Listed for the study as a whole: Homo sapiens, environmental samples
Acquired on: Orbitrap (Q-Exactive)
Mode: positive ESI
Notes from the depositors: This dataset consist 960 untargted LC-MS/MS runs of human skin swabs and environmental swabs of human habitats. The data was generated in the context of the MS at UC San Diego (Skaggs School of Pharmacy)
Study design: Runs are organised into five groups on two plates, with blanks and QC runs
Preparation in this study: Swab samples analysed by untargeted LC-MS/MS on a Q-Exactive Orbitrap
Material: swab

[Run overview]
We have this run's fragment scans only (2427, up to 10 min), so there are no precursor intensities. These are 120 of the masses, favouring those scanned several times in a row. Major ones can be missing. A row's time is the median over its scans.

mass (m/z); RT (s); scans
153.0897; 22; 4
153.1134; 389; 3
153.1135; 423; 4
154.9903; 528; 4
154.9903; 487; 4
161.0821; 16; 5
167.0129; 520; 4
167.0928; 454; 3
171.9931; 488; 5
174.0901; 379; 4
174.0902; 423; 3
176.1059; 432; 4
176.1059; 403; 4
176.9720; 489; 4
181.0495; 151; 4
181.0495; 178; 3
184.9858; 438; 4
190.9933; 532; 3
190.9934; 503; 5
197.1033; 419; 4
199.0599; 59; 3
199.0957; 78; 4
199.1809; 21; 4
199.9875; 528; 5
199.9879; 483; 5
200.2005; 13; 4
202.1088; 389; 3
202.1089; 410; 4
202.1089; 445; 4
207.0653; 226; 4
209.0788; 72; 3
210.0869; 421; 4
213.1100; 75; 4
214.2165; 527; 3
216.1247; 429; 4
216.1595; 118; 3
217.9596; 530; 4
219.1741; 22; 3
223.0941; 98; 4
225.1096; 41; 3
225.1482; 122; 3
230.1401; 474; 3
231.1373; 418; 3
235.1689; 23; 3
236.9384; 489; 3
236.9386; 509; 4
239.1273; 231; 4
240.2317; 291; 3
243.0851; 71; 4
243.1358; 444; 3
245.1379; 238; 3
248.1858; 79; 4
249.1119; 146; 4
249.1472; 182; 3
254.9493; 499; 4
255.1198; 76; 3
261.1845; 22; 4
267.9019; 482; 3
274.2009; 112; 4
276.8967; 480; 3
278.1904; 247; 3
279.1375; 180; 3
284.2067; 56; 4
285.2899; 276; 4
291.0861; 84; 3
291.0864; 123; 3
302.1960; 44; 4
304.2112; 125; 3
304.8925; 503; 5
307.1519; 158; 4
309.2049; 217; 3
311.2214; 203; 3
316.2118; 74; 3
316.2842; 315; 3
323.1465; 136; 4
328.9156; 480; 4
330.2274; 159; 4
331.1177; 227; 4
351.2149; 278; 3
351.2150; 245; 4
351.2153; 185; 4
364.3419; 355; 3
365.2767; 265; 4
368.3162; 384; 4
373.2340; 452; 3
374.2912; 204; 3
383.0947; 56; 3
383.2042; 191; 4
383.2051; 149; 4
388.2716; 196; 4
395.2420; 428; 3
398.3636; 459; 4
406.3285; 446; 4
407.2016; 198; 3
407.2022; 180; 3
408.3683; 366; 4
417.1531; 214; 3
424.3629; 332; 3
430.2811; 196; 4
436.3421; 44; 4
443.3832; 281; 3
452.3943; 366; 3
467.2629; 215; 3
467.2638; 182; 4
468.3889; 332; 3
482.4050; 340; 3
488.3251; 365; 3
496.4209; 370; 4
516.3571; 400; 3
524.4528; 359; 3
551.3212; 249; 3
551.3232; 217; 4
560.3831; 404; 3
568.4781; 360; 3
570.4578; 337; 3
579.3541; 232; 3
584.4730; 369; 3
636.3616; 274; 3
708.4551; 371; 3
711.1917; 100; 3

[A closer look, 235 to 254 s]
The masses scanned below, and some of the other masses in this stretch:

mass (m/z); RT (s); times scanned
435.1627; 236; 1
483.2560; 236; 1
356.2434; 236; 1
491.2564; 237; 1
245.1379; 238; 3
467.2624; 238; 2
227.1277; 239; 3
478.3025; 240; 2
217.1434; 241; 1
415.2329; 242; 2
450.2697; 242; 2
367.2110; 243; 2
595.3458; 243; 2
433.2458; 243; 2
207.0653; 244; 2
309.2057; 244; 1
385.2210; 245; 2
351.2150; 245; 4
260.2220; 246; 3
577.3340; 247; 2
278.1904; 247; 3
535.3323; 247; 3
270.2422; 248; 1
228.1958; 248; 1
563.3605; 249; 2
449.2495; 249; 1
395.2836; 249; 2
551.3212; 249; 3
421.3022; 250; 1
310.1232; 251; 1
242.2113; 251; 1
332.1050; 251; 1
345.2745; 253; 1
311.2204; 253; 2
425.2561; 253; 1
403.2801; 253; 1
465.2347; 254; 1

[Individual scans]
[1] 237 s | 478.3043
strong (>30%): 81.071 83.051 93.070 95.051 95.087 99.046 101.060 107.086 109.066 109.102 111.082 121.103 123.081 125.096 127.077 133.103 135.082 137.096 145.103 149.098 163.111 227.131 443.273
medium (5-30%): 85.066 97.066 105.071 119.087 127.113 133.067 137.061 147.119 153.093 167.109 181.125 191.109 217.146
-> By mass alone: 137.096 C9H13O+, 125.096 C8H13O+, 123.081 C8H11O+, 109.102 C8H13+, 107.086 C8H11+, 101.060 C5H9O2+, 93.070 C7H9+.

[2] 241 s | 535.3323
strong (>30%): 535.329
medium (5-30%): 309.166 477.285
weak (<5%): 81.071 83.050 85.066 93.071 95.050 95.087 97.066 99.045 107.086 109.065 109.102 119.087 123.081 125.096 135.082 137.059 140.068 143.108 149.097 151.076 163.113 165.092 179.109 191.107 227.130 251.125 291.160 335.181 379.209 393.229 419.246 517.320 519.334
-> By mass alone: 151.076 C9H11O2+, 125.096 C8H13O+, 109.065 C7H9O+, 107.086 C8H11+.

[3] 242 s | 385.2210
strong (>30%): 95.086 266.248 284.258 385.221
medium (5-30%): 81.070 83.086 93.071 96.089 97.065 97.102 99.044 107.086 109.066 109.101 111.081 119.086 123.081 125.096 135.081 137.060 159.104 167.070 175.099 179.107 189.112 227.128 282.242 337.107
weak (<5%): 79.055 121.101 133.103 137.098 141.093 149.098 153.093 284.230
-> Tentative composition C20H33O7+. This ion alone may not settle the call. (p = 0.70).
Annotated peaks: 79.055 C6H7+; 81.070 C6H9+; 83.086 C6H11+; 95.086 C7H11+; 97.065 C6H9O+; 97.102 C7H13+; 99.044 C5H7O2+; 107.086 C8H11+; 109.101 C8H13+; 111.081 C7H11O+; 119.086 C9H11+; 121.101 C9H13+; 123.081 C8H11O+; 125.096 C8H13O+; 135.081 C9H11O+; 137.060 C8H9O2+; 167.070 C9H11O3+; 179.107 C11H15O2+; 189.112 C9H17O4+; 227.128 C12H19O4+; 385.221 C20H33O7+ (precursor)

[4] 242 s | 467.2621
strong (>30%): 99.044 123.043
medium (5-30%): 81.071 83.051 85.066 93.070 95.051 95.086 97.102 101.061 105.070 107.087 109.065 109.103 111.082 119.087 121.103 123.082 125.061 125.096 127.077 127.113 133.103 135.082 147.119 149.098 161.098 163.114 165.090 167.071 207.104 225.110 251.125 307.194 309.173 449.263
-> By mass alone: 167.071 C9H11O3+, 125.096 C8H13O+, 109.065 C7H9O+, 105.070 C8H9+, 99.044 C5H7O2+, 95.086 C7H11+, 93.070 C7H9+, 81.071 C6H9+.

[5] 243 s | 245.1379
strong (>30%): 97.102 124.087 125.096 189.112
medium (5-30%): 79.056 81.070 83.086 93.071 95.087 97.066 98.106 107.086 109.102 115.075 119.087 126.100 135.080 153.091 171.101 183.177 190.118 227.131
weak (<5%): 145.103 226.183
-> Mass differences fit C6H10O5 to 83.086. By mass alone: 125.096 C8H13O+, 124.087 C6H10N3+, 115.075 C6H11O2+, 109.102 C8H13+, 107.086 C8H11+, 97.102 C7H13+, 83.086 C6H11+, 81.070 C6H9+.

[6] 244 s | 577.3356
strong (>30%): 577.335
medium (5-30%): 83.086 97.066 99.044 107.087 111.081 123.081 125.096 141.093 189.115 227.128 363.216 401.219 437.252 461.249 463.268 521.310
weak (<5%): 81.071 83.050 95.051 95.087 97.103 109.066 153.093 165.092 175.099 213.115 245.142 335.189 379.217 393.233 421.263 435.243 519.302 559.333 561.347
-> By mass alone: 125.096 C8H13O+, 123.081 C8H11O+, 111.081 C7H11O+, 99.044 C5H7O2+, 83.086 C6H11+.

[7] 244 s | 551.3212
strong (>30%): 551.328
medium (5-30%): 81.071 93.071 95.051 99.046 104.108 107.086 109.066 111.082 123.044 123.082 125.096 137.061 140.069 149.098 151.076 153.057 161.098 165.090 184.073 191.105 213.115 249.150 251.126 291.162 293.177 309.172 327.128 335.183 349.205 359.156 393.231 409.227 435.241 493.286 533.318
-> By mass alone: 125.096 C8H13O+, 107.086 C8H11+.

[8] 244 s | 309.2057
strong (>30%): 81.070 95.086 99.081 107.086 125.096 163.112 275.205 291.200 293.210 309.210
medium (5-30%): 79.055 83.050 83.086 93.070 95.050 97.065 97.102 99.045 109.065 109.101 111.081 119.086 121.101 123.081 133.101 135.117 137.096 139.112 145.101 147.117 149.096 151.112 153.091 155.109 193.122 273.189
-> The ion is C18H29O4+. (p = 1.00).
Annotated peaks: 79.055 C6H7+; 81.070 C6H9+; 83.050 C5H7O+; 83.086 C6H11+; 93.070 C7H9+; 95.050 C6H7O+; 95.086 C7H11+; 97.065 C6H9O+; 97.102 C7H13+; 99.045 C5H7O2+; 99.081 C6H11O+; 107.086 C8H11+; 109.065 C7H9O+; 109.101 C8H13+; 111.081 C7H11O+; 119.086 C9H11+; 121.101 C9H13+; 123.081 C8H11O+; 125.096 C8H13O+; 133.101 C10H13+; 135.117 C10H15+; 137.096 C9H13O+; 139.112 C9H15O+; 145.101 C11H13+; 147.117 C11H15+; 149.096 C10H13O+; 151.112 C10H15O+; 153.091 C9H13O2+; 163.112 C11H15O+; 193.122 C12H17O2+; 309.210 C18H29O4+ (precursor)

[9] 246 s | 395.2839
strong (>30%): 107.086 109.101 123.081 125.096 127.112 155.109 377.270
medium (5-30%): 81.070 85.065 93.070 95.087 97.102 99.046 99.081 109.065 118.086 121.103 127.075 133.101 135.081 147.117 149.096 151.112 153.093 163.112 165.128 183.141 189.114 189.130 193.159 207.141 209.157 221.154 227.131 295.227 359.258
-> By mass alone: 165.128 C11H17O+, 151.112 C10H15O+, 149.096 C10H13O+, 147.117 C11H15+, 135.081 C9H11O+, 133.101 C10H13+, 127.112 C8H15O+, 127.075 C7H11O2+, 125.096 C8H13O+, 123.081 C8H11O+, 118.086 C5H12NO2+, 109.101 C8H13+, 109.065 C7H9O+, 107.086 C8H11+, 99.081 C6H11O+, 97.102 C7H13+, 93.070 C7H9+, 85.065 C5H9O+, 81.070 C6H9+.

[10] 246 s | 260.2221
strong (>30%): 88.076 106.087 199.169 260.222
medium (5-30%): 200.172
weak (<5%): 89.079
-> [M+H]+ of C14H29NO3, probably N,N-bis(2-hydroxyethyl)decanamide, CCCCCCCCCC(=O)N(CCO)CCO. (p = 0.76). Class: Fatty Acyls.
Annotated peaks: 88.076 C4H10NO+; 106.087 C4H12NO2+; 199.169 C12H23O2+; 260.222 C14H30NO3+ (precursor)
Ranked candidates for C14H29NO3 [M+H]+: N,N-bis(2-hydroxyethyl)decanamide, CCCCCCCCCC(=O)N(CCO)CCO (0.76); something else (0.24)

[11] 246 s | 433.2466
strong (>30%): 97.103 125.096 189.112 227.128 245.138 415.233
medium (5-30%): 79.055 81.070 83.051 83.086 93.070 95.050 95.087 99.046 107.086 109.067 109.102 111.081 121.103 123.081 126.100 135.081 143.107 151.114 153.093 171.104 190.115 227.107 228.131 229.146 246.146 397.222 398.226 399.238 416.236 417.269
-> By mass alone: 143.107 C8H15O2+, 135.081 C9H11O+, 125.096 C8H13O+, 123.081 C8H11O+, 111.081 C7H11O+, 109.102 C8H13+, 107.086 C8H11+, 93.070 C7H9+, 83.086 C6H11+, 81.070 C6H9+, 79.055 C6H7+.

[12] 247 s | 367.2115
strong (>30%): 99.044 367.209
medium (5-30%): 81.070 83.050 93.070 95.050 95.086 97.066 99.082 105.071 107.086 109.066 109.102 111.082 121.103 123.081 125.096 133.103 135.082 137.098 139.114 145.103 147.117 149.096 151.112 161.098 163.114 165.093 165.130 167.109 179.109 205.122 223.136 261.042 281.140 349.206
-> Ranked ion formulas (unconfirmed): C20H31O6+, score 0.46. By mass alone: 151.112 C10H15O+, 149.096 C10H13O+, 147.117 C11H15+, 125.096 C8H13O+, 123.081 C8H11O+, 109.102 C8H13+, 107.086 C8H11+, 99.044 C5H7O2+, 95.086 C7H11+, 93.070 C7H9+, 81.070 C6H9+.

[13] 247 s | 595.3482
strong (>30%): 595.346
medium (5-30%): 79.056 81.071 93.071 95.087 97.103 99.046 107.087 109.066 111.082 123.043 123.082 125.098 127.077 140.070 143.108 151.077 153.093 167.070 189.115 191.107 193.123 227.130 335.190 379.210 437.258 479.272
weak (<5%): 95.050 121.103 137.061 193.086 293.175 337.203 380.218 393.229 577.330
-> Tentative composition C30H52NaO10+. This scan alone may not settle the call.

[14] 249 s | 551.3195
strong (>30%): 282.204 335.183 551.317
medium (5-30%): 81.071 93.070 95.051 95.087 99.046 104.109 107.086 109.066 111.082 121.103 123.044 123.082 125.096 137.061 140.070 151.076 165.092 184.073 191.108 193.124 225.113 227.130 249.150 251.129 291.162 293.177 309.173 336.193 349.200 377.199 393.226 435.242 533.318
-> By mass alone: 165.092 C10H13O2+, 125.096 C8H13O+, 107.086 C8H11+, 93.070 C7H9+.

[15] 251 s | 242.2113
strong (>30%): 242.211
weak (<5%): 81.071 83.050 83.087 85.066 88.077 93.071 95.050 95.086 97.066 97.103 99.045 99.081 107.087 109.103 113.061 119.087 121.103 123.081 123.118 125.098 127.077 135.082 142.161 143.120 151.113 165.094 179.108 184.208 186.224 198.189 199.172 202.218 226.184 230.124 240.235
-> The ion is C14H28NO2+. This scan alone may not settle the call.

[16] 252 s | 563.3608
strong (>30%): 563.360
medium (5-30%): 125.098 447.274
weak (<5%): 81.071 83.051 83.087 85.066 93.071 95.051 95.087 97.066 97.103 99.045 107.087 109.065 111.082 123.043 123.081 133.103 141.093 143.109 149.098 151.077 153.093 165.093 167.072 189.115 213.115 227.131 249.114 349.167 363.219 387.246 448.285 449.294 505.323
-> By mass alone: 123.081 C8H11O+, 109.065 C7H9O+, 81.071 C6H9+.

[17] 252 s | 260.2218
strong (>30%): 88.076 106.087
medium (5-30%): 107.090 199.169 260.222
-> [M+H]+ of C14H29NO3, probably N,N-bis(2-hydroxyethyl)decanamide, CCCCCCCCCC(=O)N(CCO)CCO. (p = 0.77). Class: Fatty Acyls.
Annotated peaks: 88.076 C4H10NO+; 106.087 C4H12NO2+; 199.169 C12H23O2+; 260.222 C14H30NO3+ (precursor)
Ranked candidates for C14H29NO3 [M+H]+: N,N-bis(2-hydroxyethyl)decanamide, CCCCCCCCCC(=O)N(CCO)CCO (0.77); something else (0.23)

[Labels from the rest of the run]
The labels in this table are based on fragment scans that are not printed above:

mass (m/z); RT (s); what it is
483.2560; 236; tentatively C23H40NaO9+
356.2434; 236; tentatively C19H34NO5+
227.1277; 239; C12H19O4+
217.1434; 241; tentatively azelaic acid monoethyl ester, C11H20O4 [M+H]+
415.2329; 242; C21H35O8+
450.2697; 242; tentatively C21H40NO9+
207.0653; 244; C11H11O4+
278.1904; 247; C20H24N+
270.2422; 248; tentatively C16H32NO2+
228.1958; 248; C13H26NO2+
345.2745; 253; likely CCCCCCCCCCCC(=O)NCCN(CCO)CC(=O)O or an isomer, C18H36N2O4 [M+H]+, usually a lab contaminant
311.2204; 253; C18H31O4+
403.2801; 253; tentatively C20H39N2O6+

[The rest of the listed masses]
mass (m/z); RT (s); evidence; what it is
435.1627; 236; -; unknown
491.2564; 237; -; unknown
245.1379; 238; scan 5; unknown
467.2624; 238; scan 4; unknown
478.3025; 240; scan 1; unknown
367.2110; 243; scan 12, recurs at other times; unknown (perhaps background, or a peak's tail)
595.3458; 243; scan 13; tentatively C30H52NaO10+
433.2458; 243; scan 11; unknown
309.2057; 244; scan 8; C18H29O4+
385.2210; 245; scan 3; tentatively C20H33O7+
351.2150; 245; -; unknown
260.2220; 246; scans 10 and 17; likely N,N-bis(2-hydroxyethyl)decanamide, C14H29NO3 [M+H]+, usually a lab contaminant
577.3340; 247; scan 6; unknown
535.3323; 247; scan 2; unknown
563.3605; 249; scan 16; unknown
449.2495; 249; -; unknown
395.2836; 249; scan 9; unknown
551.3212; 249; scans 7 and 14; unknown
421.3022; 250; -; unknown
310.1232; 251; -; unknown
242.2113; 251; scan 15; probably C14H28NO2+
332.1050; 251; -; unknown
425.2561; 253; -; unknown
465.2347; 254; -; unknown